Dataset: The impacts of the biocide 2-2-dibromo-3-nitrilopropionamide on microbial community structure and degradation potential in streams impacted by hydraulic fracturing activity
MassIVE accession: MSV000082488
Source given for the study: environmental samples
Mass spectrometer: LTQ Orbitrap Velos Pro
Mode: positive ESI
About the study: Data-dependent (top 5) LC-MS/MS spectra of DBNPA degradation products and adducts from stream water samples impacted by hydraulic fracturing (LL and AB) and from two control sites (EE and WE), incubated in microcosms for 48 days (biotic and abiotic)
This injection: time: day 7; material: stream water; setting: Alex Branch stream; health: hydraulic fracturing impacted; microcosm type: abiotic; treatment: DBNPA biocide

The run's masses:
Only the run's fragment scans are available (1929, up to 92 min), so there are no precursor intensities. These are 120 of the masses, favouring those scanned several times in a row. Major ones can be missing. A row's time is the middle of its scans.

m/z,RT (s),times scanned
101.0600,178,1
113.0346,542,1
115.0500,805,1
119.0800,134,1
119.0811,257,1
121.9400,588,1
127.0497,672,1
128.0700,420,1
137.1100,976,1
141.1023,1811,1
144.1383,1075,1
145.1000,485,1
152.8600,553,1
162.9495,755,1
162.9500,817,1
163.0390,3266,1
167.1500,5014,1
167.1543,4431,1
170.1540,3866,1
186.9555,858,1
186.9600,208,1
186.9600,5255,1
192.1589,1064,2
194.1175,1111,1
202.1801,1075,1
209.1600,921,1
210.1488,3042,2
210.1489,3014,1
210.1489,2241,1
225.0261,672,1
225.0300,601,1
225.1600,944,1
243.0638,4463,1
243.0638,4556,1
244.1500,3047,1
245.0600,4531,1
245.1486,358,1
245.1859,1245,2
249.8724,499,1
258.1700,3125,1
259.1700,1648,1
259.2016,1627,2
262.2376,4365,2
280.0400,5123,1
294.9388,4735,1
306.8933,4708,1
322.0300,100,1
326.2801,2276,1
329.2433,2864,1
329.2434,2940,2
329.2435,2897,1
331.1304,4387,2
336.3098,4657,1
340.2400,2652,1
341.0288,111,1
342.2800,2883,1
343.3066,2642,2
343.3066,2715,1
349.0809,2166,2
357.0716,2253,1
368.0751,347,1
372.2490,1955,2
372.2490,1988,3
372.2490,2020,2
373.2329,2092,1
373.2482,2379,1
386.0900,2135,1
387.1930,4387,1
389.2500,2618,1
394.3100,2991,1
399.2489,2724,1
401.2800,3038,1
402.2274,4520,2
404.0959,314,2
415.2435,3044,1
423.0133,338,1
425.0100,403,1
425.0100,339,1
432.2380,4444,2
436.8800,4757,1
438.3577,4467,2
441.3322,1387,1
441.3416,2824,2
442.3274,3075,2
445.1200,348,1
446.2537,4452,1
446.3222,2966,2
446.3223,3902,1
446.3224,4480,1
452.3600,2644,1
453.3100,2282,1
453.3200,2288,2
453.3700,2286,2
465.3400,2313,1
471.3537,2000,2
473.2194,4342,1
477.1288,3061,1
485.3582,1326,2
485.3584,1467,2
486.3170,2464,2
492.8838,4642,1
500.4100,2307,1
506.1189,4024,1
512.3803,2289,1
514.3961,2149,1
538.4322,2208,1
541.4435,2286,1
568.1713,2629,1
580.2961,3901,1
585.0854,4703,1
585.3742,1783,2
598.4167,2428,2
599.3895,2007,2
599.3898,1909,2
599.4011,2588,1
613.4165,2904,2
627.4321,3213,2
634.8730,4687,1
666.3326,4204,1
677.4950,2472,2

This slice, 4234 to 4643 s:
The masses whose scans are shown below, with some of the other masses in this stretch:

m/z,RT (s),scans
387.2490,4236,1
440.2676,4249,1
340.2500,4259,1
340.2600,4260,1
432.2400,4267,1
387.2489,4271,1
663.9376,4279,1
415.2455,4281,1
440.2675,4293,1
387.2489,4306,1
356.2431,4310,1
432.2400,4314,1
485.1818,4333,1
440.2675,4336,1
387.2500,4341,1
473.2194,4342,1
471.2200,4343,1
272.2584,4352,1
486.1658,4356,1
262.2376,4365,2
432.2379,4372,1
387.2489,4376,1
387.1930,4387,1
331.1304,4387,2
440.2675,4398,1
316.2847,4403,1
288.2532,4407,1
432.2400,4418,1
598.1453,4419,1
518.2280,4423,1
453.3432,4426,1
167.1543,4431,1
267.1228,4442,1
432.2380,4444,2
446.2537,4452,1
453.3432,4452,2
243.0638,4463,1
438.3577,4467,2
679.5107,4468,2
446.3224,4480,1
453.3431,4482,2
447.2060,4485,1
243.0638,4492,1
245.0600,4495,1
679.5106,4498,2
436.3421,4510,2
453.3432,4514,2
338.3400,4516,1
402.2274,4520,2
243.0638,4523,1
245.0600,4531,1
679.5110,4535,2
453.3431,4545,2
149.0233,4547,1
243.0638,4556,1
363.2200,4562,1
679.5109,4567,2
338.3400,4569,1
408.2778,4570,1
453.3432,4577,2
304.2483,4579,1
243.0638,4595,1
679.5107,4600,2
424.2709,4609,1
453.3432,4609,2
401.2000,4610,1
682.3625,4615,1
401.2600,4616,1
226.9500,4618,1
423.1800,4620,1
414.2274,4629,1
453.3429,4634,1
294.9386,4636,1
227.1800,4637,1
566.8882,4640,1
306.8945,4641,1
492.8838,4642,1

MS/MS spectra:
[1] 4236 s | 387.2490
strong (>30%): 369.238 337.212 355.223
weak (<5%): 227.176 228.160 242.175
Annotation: Ion C19H35N2O6+, likely [M+H]+ of C19H34N2O6; structure open.
Possible structures for C19H34N2O6 [M+H]+ (probability): 0.14 COC(=O)CCCCC(=O)NCCCCCCNC(=O)CCCCC(=O)O (in silico) | 0.86 something else
Fragment ions: m/z 337.212 C18H29N2O4+ | m/z 355.223 C18H31N2O5+ loss of CH4O | m/z 369.238 C19H33N2O5+ loss of H2O

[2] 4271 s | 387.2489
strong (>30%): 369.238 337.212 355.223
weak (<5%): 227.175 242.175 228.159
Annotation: Ion C19H35N2O6+, likely [M+H]+ of C19H34N2O6; structure open.
Possible structures for C19H34N2O6 [M+H]+ (probability): 0.14 COC(=O)CCCCC(=O)NCCCCCCNC(=O)CCCCC(=O)O (in silico) | 0.86 something else
Fragment ions: m/z 337.212 C18H29N2O4+ | m/z 355.223 C18H31N2O5+ loss of CH4O | m/z 369.238 C19H33N2O5+ loss of H2O

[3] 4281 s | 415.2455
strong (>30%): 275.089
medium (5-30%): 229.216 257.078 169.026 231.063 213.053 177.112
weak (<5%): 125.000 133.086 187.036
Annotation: Ranked ion formulas (unconfirmed): C18H40O8P+, score 0.57. The first would be C18H39O8P as [M+H]+. If C18H40O8P+: assigned ions: 275.089 C8H20O8P+, 257.078 C8H18O7P+, 231.063 C6H16O7P+, 229.216 C14H29O2+, 213.053 C6H14O6P+, 177.112 C8H17O4+, 169.026 C4H10O5P+.

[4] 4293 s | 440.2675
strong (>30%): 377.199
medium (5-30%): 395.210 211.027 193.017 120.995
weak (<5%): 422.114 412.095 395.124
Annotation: Mass differences fit C2H7N to 395.210. Ranked ion formulas (unconfirmed): C20H42NO7S+, score 0.50.

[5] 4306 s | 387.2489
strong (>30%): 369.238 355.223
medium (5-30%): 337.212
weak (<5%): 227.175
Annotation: Ion C19H35N2O6+, likely [M+H]+ of C19H34N2O6; structure open.
Possible structures for C19H34N2O6 [M+H]+ (probability): 0.14 COC(=O)CCCCC(=O)NCCCCCCNC(=O)CCCCC(=O)O (in silico) | 0.86 something else
Fragment ions: m/z 337.212 C18H29N2O4+ | m/z 355.223 C18H31N2O5+ loss of CH4O | m/z 369.238 C19H33N2O5+ loss of H2O

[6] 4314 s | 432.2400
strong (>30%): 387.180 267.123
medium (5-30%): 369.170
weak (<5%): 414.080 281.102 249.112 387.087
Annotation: Ranked ion formulas (unconfirmed): C24H34NO6+, score 0.10.

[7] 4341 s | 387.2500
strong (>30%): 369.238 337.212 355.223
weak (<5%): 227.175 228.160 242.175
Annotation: Ion C19H35N2O6+, likely [M+H]+ of C19H34N2O6; structure open.
Possible structures for C19H34N2O6 [M+H]+ (probability): 0.14 COC(=O)CCCCC(=O)NCCCCCCNC(=O)CCCCC(=O)O (in silico) | 0.86 something else
Fragment ions: m/z 337.212 C18H29N2O4+ | m/z 355.223 C18H31N2O5+ loss of CH4O | m/z 369.238 C19H33N2O5+ loss of H2O

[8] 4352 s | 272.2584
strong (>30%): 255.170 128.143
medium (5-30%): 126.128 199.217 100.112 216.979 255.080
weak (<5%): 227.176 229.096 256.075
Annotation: Ion formula probably C16H34NO2+. Some main peaks are unassigned, so the spectrum may be mixed.

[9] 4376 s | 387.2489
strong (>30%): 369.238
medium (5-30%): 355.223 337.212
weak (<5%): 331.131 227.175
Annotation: Ion C19H35N2O6+, likely [M+H]+ of C19H34N2O6; structure open.
Possible structures for C19H34N2O6 [M+H]+ (probability): 0.14 COC(=O)CCCCC(=O)NCCCCCCNC(=O)CCCCC(=O)O (in silico) | 0.86 something else
Fragment ions: m/z 337.212 C18H29N2O4+ | m/z 355.223 C18H31N2O5+ loss of CH4O | m/z 369.238 C19H33N2O5+ loss of H2O

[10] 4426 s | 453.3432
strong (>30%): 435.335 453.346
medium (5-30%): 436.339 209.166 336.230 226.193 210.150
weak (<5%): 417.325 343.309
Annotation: Tentatively O=C1CCCCC(=O)NCCCCCCNC(=O)CCCCC(=O)NCCCCCCN1 (C24H44N4O4, [M+H]+).
Possible structures for C24H44N4O4 [M+H]+ (probability): 0.65 O=C1CCCCC(=O)NCCCCCCNC(=O)CCCCC(=O)NCCCCCCN1 | 0.08 O=C1CCCCCNC(=O)CCCCCNC(=O)CCCCCNC(=O)CCCCCN1 | 0.27 something else
Fragment ions: m/z 209.166 C12H21N2O+ | m/z 210.150 C12H20NO2+ | m/z 417.325 C24H41N4O2+ loss of 2 H2O | m/z 435.335 C24H43N4O3+ loss of H2O | m/z 453.346 C24H45N4O4+ (precursor)

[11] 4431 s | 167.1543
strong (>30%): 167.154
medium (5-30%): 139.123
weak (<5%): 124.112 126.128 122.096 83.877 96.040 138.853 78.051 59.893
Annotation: Composition C10H19N2+; not identified further.
Fragment ions: m/z 122.096 C8H12N+ loss of C2H7N | m/z 124.112 C8H14N+ loss of C2H5N | m/z 126.128 C8H16N+ loss of C2H3N | m/z 139.123 C8H15N2+ loss of C2H4 | m/z 167.154 C10H19N2+ (precursor)

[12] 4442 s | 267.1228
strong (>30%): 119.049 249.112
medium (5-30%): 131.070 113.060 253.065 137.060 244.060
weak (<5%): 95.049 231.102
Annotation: Composition C14H19O5+; not identified further.
Fragment ions: m/z 113.060 C6H9O2+ loss of C8H10O3 | m/z 119.049 C8H7O+ loss of C6H12O4 | m/z 131.070 C6H11O3+ loss of C8H8O2 | m/z 137.060 C8H9O2+ loss of C6H10O3 | m/z 249.112 C14H17O4+ loss of H2O

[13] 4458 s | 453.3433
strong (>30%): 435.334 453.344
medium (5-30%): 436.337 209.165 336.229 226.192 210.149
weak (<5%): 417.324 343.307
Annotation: Tentatively O=C1CCCCC(=O)NCCCCCCNC(=O)CCCCC(=O)NCCCCCCN1 (C24H44N4O4, [M+H]+).
Possible structures for C24H44N4O4 [M+H]+ (probability): 0.65 O=C1CCCCC(=O)NCCCCCCNC(=O)CCCCC(=O)NCCCCCCN1 | 0.08 O=C1CCCCCNC(=O)CCCCCNC(=O)CCCCCNC(=O)CCCCCN1 | 0.27 something else
Fragment ions: m/z 209.165 C12H21N2O+ | m/z 210.149 C12H20NO2+ | m/z 226.192 C12H24N3O+ | m/z 336.229 C18H30N3O3+ loss of C6H15NO | m/z 417.324 C24H41N4O2+ loss of 2 H2O | m/z 435.334 C24H43N4O3+ loss of H2O | m/z 453.344 C24H45N4O4+ (precursor)

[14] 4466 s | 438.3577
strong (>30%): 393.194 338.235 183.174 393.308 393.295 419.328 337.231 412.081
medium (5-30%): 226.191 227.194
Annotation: Ion formula probably C26H48NO4+. Some main peaks are unassigned, so the spectrum may be mixed.

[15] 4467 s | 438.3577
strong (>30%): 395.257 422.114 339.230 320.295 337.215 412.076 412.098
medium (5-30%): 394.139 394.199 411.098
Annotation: Ion formula probably C26H48NO4+. Some main peaks are unassigned, so the spectrum may be mixed.

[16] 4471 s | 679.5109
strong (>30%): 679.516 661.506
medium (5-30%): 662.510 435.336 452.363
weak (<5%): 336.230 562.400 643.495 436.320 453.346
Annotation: Ion formula probably C36H67N6O6+.

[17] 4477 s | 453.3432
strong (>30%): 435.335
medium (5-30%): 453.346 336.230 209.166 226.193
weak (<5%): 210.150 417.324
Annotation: Tentatively O=C1CCCCC(=O)NCCCCCCNC(=O)CCCCC(=O)NCCCCCCN1 (C24H44N4O4, [M+H]+).
Possible structures for C24H44N4O4 [M+H]+ (probability): 0.64 O=C1CCCCC(=O)NCCCCCCNC(=O)CCCCC(=O)NCCCCCCN1 | 0.08 O=C1CCCCCNC(=O)CCCCCNC(=O)CCCCCNC(=O)CCCCCN1 | 0.28 something else
Fragment ions: m/z 209.166 C12H21N2O+ | m/z 435.335 C24H43N4O3+ loss of H2O | m/z 453.346 C24H45N4O4+ (precursor)

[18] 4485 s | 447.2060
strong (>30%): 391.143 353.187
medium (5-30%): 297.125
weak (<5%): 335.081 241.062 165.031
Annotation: Mass differences fit C4H8 to 391.143. Ranked ion formulas (unconfirmed): C22H31N4O4S+, score 0.11.

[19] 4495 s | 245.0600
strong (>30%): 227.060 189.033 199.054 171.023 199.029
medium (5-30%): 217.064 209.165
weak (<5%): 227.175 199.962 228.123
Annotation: Mass differences fit CO to 217.064, CH2O2 to 199.054.

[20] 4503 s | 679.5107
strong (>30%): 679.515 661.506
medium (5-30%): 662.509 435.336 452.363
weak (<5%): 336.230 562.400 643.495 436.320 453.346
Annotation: Ion formula probably C36H67N6O6+.

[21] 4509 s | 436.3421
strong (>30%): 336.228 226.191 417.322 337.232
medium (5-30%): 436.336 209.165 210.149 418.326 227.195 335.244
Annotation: Ranked ion formulas (unconfirmed): C26H46NO4+, score 0.40.

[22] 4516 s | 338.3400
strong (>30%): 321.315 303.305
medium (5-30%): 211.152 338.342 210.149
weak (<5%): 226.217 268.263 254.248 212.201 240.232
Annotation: Ion formula probably C22H44NO+.
Fragment ions: m/z 212.201 C13H26NO+ loss of C9H18 | m/z 226.217 C14H28NO+ loss of C8H16 | m/z 240.232 C15H30NO+ loss of C7H14 | m/z 254.248 C16H32NO+ loss of C6H12 | m/z 268.263 C17H34NO+ loss of C5H10 | m/z 303.305 C22H39+ loss of H2O + NH3 | m/z 321.315 C22H41O+ loss of NH3 | m/z 338.342 C22H44NO+ (precursor)

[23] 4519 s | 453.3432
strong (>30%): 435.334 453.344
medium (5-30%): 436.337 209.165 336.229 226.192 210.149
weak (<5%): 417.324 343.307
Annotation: Tentatively O=C1CCCCC(=O)NCCCCCCNC(=O)CCCCC(=O)NCCCCCCN1 (C24H44N4O4, [M+H]+). Likely class: Lactams.
Possible structures for C24H44N4O4 [M+H]+ (probability): 0.65 O=C1CCCCC(=O)NCCCCCCNC(=O)CCCCC(=O)NCCCCCCN1 | 0.08 O=C1CCCCCNC(=O)CCCCCNC(=O)CCCCCNC(=O)CCCCCN1 | 0.27 something else
Fragment ions: m/z 209.165 C12H21N2O+ | m/z 210.149 C12H20NO2+ | m/z 226.192 C12H24N3O+ | m/z 336.229 C18H30N3O3+ loss of C6H15NO | m/z 417.324 C24H41N4O2+ loss of 2 H2O | m/z 435.334 C24H43N4O3+ loss of H2O | m/z 453.344 C24H45N4O4+ (precursor)

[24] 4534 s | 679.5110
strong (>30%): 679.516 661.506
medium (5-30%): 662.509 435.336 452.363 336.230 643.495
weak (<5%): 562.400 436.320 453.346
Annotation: Ion formula probably C36H67N6O6+.

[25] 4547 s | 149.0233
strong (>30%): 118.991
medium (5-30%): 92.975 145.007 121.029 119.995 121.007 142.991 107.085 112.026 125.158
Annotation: Mass differences fit CO to 121.029.

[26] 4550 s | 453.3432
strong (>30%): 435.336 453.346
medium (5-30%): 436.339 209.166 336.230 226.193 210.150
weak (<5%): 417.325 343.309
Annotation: Tentatively O=C1CCCCC(=O)NCCCCCCNC(=O)CCCCC(=O)NCCCCCCN1 (C24H44N4O4, [M+H]+). Likely class: Lactams.
Possible structures for C24H44N4O4 [M+H]+ (probability): 0.65 O=C1CCCCC(=O)NCCCCCCNC(=O)CCCCC(=O)NCCCCCCN1 | 0.08 O=C1CCCCCNC(=O)CCCCCNC(=O)CCCCCNC(=O)CCCCCN1 | 0.27 something else
Fragment ions: m/z 209.166 C12H21N2O+ | m/z 210.150 C12H20NO2+ | m/z 417.325 C24H41N4O2+ loss of 2 H2O | m/z 435.336 C24H43N4O3+ loss of H2O | m/z 453.346 C24H45N4O4+ (precursor)

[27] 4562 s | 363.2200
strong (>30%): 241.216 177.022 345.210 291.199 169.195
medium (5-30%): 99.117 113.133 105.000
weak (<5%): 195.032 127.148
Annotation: Ion C18H35O5S+, likely [M+H]+ of C18H34O5S; structure open.
Fragment ions: m/z 99.117 C7H15+ | m/z 105.000 C3H5O2S+ | m/z 113.133 C8H17+ | m/z 169.195 C12H25+ loss of C6H10O5S | m/z 177.022 C6H9O4S+ loss of C12H26O | m/z 195.032 C6H11O5S+ loss of C12H24 | m/z 241.216 C15H29O2+ loss of C3H6O3S | m/z 291.199 C15H31O3S+ loss of C3H4O2 | m/z 345.210 C18H33O4S+ loss of H2O

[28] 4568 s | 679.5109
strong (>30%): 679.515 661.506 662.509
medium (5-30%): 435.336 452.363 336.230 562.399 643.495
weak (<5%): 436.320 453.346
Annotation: Tentatively O=C1CCCCC(=O)NCCCCCCNC(=O)CCCCC(=O)NCCCCCCNC(=O)CCCCC(=O)NCCCCCCN1 (C36H66N6O6, [M+H]+).
Possible structures for C36H66N6O6 [M+H]+ (probability): 0.63 O=C1CCCCC(=O)NCCCCCCNC(=O)CCCCC(=O)NCCCCCCNC(=O)CCCCC(=O)NCCCCCCN1 | 0.37 something else
Fragment ions: m/z 435.336 C24H43N4O3+ | m/z 452.363 C24H46N5O3+ | m/z 453.346 C24H45N4O4+ | m/z 661.506 C36H65N6O5+ loss of H2O | m/z 679.515 C36H67N6O6+ (precursor)

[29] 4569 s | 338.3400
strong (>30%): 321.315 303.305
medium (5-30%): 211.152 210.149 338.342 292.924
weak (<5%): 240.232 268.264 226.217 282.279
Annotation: Ion formula probably C22H44NO+.
Fragment ions: m/z 226.217 C14H28NO+ loss of C8H16 | m/z 240.232 C15H30NO+ loss of C7H14 | m/z 268.264 C17H34NO+ loss of C5H10 | m/z 282.279 C18H36NO+ loss of C4H8 | m/z 303.305 C22H39+ loss of H2O + NH3 | m/z 321.315 C22H41O+ loss of NH3 | m/z 338.342 C22H44NO+ (precursor)

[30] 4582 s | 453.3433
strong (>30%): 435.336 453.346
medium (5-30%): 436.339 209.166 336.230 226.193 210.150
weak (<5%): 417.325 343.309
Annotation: Tentatively O=C1CCCCC(=O)NCCCCCCNC(=O)CCCCC(=O)NCCCCCCN1 (C24H44N4O4, [M+H]+). Likely class: Lactams.
Possible structures for C24H44N4O4 [M+H]+ (probability): 0.65 O=C1CCCCC(=O)NCCCCCCNC(=O)CCCCC(=O)NCCCCCCN1 | 0.08 O=C1CCCCCNC(=O)CCCCCNC(=O)CCCCCNC(=O)CCCCCN1 | 0.27 something else
Fragment ions: m/z 209.166 C12H21N2O+ | m/z 210.150 C12H20NO2+ | m/z 435.336 C24H43N4O3+ loss of H2O | m/z 453.346 C24H45N4O4+ (precursor)

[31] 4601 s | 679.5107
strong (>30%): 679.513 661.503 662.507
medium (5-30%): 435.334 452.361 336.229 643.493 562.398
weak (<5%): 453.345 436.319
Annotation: Tentatively O=C1CCCCC(=O)NCCCCCCNC(=O)CCCCC(=O)NCCCCCCNC(=O)CCCCC(=O)NCCCCCCN1 (C36H66N6O6, [M+H]+).
Possible structures for C36H66N6O6 [M+H]+ (probability): 0.63 O=C1CCCCC(=O)NCCCCCCNC(=O)CCCCC(=O)NCCCCCCNC(=O)CCCCC(=O)NCCCCCCN1 | 0.37 something else
Fragment ions: m/z 336.229 C18H30N3O3+ | m/z 435.334 C24H43N4O3+ | m/z 436.319 C24H42N3O4+ | m/z 452.361 C24H46N5O3+ | m/z 453.345 C24H45N4O4+ | m/z 562.398 C30H52N5O5+ loss of C6H15NO | m/z 643.493 C36H63N6O4+ loss of 2 H2O | m/z 661.503 C36H65N6O5+ loss of H2O | m/z 679.513 C36H67N6O6+ (precursor)

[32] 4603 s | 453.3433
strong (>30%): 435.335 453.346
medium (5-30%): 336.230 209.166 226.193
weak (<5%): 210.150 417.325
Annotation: Tentatively O=C1CCCCC(=O)NCCCCCCNC(=O)CCCCC(=O)NCCCCCCN1 (C24H44N4O4, [M+H]+).
Possible structures for C24H44N4O4 [M+H]+ (probability): 0.64 O=C1CCCCC(=O)NCCCCCCNC(=O)CCCCC(=O)NCCCCCCN1 | 0.08 O=C1CCCCCNC(=O)CCCCCNC(=O)CCCCCNC(=O)CCCCCN1 | 0.28 something else
Fragment ions: m/z 209.166 C12H21N2O+ | m/z 435.335 C24H43N4O3+ loss of H2O | m/z 453.346 C24H45N4O4+ (precursor)

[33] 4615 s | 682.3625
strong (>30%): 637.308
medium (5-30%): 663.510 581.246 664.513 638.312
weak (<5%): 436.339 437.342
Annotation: Mass differences fit C2H7N to 637.308. Ranked ion formulas (unconfirmed): C31H56NO15+, score 0.13.

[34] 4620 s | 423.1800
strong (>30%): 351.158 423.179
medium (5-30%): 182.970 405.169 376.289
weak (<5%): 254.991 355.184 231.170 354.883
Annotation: Mass differences fit H2O to 405.169. Ranked ion formulas (unconfirmed): C17H31N2O8S+, score 0.28.

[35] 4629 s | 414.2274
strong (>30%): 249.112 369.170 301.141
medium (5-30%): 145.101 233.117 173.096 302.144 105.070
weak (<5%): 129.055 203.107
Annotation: Mass differences fit C2H7N to 369.170.

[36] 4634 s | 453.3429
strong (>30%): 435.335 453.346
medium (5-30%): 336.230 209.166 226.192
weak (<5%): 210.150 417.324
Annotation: Tentatively O=C1CCCCC(=O)NCCCCCCNC(=O)CCCCC(=O)NCCCCCCN1 (C24H44N4O4, [M+H]+).
Possible structures for C24H44N4O4 [M+H]+ (probability): 0.64 O=C1CCCCC(=O)NCCCCCCNC(=O)CCCCC(=O)NCCCCCCN1 | 0.08 O=C1CCCCCNC(=O)CCCCCNC(=O)CCCCCNC(=O)CCCCCN1 | 0.28 something else
Fragment ions: m/z 209.166 C12H21N2O+ | m/z 226.192 C12H24N3O+ | m/z 435.335 C24H43N4O3+ loss of H2O | m/z 453.346 C24H45N4O4+ (precursor)

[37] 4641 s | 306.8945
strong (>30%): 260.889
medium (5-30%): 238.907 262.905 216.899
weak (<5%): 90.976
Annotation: Reads as inorganic or metal-containing ion.

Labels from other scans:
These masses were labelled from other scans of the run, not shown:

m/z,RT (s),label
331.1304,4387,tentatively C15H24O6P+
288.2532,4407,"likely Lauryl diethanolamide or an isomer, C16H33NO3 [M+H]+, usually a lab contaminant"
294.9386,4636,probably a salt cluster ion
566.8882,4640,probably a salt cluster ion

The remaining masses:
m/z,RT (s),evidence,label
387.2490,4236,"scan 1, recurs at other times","probably C19H34N2O6 [M+H]+ (perhaps background, or a peak's tail)"
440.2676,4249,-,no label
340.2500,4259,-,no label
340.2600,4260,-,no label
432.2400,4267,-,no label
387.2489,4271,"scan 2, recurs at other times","probably C19H34N2O6 [M+H]+ (perhaps background, or a peak's tail)"
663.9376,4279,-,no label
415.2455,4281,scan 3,no label
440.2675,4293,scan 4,no label
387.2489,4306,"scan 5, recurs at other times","probably C19H34N2O6 [M+H]+ (perhaps background, or a peak's tail)"
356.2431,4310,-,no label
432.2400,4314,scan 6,no label
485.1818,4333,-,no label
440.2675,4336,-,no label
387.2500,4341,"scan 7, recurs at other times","probably C19H34N2O6 [M+H]+ (perhaps background, or a peak's tail)"
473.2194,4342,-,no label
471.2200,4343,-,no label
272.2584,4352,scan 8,tentatively C16H34NO2+ (the spectrum may be mixed)
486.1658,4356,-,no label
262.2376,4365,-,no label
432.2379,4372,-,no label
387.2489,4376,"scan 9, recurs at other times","probably C19H34N2O6 [M+H]+ (perhaps background, or a peak's tail)"
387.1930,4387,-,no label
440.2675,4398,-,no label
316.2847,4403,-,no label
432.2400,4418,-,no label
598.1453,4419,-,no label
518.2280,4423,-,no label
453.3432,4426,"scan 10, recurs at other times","tentatively O=C1CCCCC(=O)NCCCCCCNC(=O)CCCCC(=O)NCCCCCCN1, C24H44N4O4 [M+H]+, usually a lab contaminant (perhaps background, or a peak's tail)"
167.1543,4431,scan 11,C10H19N2+
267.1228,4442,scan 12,C14H19O5+
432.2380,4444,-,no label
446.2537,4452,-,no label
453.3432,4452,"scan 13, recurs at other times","tentatively O=C1CCCCC(=O)NCCCCCCNC(=O)CCCCC(=O)NCCCCCCN1, C24H44N4O4 [M+H]+, usually a lab contaminant (perhaps background, or a peak's tail)"
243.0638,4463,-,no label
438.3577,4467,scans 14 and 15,tentatively C26H48NO4+ (the spectrum may be mixed)
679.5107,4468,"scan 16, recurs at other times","tentatively C36H67N6O6+ (perhaps background, or a peak's tail)"
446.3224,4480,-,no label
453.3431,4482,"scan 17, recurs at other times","tentatively O=C1CCCCC(=O)NCCCCCCNC(=O)CCCCC(=O)NCCCCCCN1, C24H44N4O4 [M+H]+, usually a lab contaminant (perhaps background, or a peak's tail)"
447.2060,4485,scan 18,no label
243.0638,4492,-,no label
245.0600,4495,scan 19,no label
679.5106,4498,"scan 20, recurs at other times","tentatively C36H67N6O6+ (perhaps background, or a peak's tail)"
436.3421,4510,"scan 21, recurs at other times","no label (perhaps background, or a peak's tail)"
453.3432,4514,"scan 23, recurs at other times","tentatively O=C1CCCCC(=O)NCCCCCCNC(=O)CCCCC(=O)NCCCCCCN1, C24H44N4O4 [M+H]+, usually a lab contaminant (perhaps background, or a peak's tail)"
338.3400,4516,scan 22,tentatively C22H44NO+
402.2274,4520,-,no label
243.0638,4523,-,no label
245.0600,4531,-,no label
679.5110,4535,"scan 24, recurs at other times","tentatively C36H67N6O6+ (perhaps background, or a peak's tail)"
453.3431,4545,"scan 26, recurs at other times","tentatively O=C1CCCCC(=O)NCCCCCCNC(=O)CCCCC(=O)NCCCCCCN1, C24H44N4O4 [M+H]+, usually a lab contaminant (perhaps background, or a peak's tail)"
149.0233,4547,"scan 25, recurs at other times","no label (perhaps background, or a peak's tail)"
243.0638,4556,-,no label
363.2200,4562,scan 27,probably C18H34O5S [M+H]+
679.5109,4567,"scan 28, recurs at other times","tentatively O=C1CCCCC(=O)NCCCCCCNC(=O)CCCCC(=O)NCCCCCCNC(=O)CCCCC(=O)NCCCCCCN1, C36H66N6O6 [M+H]+, usually a lab contaminant (perhaps background, or a peak's tail)"
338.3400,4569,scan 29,tentatively C22H44NO+
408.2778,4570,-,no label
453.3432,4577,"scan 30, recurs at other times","tentatively O=C1CCCCC(=O)NCCCCCCNC(=O)CCCCC(=O)NCCCCCCN1, C24H44N4O4 [M+H]+, usually a lab contaminant (perhaps background, or a peak's tail)"
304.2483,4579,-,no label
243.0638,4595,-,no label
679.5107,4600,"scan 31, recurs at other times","tentatively O=C1CCCCC(=O)NCCCCCCNC(=O)CCCCC(=O)NCCCCCCNC(=O)CCCCC(=O)NCCCCCCN1, C36H66N6O6 [M+H]+, usually a lab contaminant (perhaps background, or a peak's tail)"
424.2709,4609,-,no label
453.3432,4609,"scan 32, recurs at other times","tentatively O=C1CCCCC(=O)NCCCCCCNC(=O)CCCCC(=O)NCCCCCCN1, C24H44N4O4 [M+H]+, usually a lab contaminant (perhaps background, or a peak's tail)"
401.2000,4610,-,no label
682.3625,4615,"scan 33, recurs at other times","no label (perhaps background, or a peak's tail)"
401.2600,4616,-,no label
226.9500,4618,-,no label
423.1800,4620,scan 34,no label
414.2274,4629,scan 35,no label
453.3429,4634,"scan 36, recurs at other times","tentatively O=C1CCCCC(=O)NCCCCCCNC(=O)CCCCC(=O)NCCCCCCN1, C24H44N4O4 [M+H]+, usually a lab contaminant (perhaps background, or a peak's tail)"
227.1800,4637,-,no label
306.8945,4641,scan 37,probably an inorganic or metal-containing ion
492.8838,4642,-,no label